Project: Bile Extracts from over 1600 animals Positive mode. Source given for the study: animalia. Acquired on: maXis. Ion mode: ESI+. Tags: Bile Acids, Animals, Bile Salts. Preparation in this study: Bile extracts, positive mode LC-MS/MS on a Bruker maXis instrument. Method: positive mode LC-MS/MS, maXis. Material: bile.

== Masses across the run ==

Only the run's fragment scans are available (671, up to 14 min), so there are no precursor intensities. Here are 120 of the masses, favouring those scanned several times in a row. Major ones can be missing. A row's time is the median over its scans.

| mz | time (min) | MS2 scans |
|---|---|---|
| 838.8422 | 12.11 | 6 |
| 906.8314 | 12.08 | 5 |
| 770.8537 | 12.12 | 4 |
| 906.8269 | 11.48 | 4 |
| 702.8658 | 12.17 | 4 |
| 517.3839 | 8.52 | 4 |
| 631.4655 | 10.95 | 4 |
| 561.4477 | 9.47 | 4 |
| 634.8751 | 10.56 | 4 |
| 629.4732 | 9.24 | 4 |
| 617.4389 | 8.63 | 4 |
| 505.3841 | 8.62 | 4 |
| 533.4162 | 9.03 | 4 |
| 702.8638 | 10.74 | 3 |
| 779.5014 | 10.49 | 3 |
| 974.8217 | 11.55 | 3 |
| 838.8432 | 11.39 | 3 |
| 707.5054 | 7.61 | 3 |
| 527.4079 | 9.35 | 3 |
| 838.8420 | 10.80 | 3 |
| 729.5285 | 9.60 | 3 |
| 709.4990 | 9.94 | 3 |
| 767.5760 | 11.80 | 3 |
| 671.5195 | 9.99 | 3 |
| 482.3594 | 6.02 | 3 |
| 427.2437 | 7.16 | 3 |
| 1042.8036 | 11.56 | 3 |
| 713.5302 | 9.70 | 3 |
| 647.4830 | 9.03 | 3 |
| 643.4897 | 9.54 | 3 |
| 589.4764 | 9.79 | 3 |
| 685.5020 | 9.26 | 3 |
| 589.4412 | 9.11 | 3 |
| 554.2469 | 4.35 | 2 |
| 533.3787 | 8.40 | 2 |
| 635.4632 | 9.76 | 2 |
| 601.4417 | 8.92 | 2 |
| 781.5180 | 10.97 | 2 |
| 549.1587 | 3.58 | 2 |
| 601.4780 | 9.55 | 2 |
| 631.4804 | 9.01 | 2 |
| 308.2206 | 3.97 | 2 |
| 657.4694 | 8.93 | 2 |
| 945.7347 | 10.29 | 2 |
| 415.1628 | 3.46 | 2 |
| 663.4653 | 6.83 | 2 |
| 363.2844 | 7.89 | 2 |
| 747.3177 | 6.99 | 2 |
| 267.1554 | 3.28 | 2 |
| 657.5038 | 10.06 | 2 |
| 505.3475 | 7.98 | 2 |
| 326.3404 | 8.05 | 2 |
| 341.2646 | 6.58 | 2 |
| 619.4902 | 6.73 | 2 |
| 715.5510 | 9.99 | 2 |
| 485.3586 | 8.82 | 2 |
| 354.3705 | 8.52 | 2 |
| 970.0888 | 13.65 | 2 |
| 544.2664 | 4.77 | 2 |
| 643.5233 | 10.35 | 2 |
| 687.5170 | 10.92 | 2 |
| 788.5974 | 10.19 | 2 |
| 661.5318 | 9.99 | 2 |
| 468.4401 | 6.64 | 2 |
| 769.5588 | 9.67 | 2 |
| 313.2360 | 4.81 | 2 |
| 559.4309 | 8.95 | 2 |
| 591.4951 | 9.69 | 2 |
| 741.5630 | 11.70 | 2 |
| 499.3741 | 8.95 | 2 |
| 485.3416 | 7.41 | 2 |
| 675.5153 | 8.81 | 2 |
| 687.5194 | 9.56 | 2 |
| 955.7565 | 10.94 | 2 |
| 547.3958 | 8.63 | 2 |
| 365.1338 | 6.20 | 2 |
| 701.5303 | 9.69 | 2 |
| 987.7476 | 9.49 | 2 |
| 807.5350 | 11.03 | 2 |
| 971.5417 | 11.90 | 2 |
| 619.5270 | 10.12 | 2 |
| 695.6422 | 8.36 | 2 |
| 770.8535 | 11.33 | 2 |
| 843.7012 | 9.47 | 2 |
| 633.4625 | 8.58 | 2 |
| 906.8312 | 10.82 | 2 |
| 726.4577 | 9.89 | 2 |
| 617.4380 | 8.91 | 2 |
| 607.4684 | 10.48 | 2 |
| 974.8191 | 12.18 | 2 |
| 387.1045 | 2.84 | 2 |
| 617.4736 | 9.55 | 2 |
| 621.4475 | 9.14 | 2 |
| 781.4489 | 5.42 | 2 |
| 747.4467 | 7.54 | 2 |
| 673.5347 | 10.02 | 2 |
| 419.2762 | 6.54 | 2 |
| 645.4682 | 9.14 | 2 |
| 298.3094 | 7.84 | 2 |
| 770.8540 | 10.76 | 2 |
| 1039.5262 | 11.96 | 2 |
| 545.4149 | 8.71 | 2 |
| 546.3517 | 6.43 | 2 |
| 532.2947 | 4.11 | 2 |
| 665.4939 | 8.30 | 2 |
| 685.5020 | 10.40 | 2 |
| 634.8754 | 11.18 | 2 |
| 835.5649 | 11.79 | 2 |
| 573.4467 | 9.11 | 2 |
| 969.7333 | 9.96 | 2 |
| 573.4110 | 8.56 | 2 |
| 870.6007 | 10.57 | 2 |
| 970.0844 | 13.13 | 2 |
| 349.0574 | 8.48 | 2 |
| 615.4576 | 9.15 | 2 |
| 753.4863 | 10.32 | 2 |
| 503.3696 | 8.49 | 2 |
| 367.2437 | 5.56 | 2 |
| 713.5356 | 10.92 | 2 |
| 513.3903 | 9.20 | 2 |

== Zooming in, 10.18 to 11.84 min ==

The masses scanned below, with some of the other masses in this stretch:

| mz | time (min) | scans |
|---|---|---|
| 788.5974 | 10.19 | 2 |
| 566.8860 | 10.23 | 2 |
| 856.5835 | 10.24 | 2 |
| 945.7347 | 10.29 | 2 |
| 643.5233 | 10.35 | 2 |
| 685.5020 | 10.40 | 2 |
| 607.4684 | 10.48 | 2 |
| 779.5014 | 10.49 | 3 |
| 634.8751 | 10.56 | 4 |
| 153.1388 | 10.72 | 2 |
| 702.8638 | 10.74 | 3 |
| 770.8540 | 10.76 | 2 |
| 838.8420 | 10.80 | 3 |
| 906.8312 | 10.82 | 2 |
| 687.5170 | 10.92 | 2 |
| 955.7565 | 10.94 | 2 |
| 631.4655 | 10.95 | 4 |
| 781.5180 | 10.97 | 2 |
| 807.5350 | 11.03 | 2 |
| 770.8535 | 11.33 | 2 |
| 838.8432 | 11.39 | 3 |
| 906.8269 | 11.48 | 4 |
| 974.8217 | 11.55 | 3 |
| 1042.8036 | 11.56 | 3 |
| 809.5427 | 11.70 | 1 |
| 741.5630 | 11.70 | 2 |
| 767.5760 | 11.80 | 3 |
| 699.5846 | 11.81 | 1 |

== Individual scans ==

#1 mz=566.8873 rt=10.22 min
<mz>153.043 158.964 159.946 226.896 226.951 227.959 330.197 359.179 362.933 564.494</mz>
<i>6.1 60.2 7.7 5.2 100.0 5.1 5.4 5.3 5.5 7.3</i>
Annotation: Likely salt cluster ion. (p = 0.80)

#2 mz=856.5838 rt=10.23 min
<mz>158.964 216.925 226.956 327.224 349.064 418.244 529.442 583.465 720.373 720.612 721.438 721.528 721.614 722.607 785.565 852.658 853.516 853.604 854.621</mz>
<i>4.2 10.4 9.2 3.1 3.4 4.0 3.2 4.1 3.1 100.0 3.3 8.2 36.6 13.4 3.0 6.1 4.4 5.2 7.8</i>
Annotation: Composition C48H84NNaO8P+; not identified further. A better scan would help confirm this.

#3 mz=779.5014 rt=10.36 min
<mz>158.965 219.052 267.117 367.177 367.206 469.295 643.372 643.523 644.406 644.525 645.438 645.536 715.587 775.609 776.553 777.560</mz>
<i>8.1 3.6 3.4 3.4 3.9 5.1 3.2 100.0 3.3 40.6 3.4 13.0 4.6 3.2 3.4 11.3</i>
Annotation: Tentative composition C42H77KO8P+. Another ion of the same compound would help confirm this. (p = 0.66).
Peak formulas, by exact mass: 645.536: C41H74O3P+

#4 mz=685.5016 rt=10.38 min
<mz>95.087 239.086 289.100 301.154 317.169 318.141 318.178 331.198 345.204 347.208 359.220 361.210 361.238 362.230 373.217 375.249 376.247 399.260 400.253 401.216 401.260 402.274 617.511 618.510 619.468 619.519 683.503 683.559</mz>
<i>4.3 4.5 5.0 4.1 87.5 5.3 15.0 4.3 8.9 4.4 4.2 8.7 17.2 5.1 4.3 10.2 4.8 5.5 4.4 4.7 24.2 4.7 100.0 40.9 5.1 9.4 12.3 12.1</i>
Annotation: Likely siloxane background ion. A better scan would help confirm this. (p = 0.93)

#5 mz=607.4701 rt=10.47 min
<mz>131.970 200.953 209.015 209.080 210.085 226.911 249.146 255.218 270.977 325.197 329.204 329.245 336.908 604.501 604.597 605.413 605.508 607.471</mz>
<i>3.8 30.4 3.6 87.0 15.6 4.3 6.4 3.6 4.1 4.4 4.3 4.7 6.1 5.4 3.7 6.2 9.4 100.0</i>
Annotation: Tentative composition C40H63O4+. A better scan would help confirm this. (p = 0.75).
Peak formulas, by exact mass: 607.471: C40H63O4+ precursor; 329.245: C22H33O2+; 325.197: C25H25+; 249.146: C15H21O3+; 209.080: C11H13O4+

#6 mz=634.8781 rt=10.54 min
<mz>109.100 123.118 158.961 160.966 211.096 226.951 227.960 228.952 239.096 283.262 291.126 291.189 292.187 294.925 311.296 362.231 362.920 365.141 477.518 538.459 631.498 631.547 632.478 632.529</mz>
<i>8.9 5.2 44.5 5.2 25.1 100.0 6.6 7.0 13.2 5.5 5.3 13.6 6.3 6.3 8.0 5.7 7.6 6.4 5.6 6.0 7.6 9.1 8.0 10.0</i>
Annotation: Likely salt cluster ion. A better scan would help confirm this. (p = 0.78)

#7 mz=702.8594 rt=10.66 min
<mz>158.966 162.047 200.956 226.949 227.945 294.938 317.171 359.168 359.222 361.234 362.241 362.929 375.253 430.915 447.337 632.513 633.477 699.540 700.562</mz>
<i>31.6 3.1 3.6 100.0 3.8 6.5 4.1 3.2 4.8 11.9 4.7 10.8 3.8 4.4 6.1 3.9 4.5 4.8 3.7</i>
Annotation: Likely salt cluster ion. A better scan would help confirm this. (p = 0.80)

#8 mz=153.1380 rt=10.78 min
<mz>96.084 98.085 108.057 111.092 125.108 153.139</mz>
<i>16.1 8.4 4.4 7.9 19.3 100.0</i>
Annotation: Composition C9H17N2+; not identified further. (p = 1.00). Class: Azepanes.
Peak formulas, by exact mass: 153.139: C9H17N2+ precursor; 125.108: C7H13N2+ (C2H4 lost); 111.092: C6H11N2+ (C3H6 lost)

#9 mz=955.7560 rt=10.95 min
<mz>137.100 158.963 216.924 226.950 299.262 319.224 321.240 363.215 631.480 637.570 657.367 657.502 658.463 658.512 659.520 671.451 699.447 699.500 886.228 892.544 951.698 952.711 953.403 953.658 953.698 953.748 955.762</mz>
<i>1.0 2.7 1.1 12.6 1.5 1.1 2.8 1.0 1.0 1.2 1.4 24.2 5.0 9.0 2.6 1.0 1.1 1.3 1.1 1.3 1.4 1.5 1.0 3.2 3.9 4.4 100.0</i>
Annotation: Tentative composition C57H104NaO9+.

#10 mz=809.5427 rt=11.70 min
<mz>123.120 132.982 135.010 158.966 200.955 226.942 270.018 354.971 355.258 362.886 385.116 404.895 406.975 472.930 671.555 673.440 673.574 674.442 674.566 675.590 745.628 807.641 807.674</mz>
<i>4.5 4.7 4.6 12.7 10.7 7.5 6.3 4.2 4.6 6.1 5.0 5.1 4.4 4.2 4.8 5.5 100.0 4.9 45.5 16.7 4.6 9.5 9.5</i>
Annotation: Tentative composition C44H83KO8P+. Another ion of the same compound would help confirm this. (p = 0.86).
Peak formulas, by exact mass: 675.590: C43H79O5+; 200.955: CH7KO7P+

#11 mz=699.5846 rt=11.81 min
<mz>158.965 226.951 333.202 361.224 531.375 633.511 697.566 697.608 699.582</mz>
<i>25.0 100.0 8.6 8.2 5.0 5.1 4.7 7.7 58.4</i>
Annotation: Likely inorganic or metal-containing ion. (p = 0.80)

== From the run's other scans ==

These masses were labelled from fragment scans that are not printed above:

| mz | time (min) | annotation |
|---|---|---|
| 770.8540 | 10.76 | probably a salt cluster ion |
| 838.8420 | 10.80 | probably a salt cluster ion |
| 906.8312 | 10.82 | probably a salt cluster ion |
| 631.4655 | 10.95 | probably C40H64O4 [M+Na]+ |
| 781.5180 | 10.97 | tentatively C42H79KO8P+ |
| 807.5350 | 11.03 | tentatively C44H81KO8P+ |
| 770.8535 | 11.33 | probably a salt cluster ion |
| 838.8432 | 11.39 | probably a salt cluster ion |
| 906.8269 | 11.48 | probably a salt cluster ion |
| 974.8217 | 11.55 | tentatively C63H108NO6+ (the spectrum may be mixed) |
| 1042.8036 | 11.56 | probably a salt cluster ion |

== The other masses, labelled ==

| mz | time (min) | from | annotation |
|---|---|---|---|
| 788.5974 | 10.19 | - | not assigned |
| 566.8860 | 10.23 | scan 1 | probably a salt cluster ion |
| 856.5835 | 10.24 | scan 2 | probably C48H84NNaO8P+ |
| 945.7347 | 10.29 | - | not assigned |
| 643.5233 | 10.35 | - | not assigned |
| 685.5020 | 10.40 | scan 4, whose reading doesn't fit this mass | not assigned |
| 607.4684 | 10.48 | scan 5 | tentatively C40H63O4+ |
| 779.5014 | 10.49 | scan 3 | tentatively C42H77KO8P+ |
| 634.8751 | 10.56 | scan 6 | probably a salt cluster ion |
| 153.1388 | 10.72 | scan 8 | C9H17N2+ |
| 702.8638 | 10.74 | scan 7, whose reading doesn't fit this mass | not assigned |
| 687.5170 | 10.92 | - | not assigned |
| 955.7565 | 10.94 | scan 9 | tentatively C57H104NaO9+ |
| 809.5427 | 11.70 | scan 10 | tentatively C44H83KO8P+ |
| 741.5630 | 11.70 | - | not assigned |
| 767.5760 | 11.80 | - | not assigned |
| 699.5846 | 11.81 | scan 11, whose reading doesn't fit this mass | not assigned |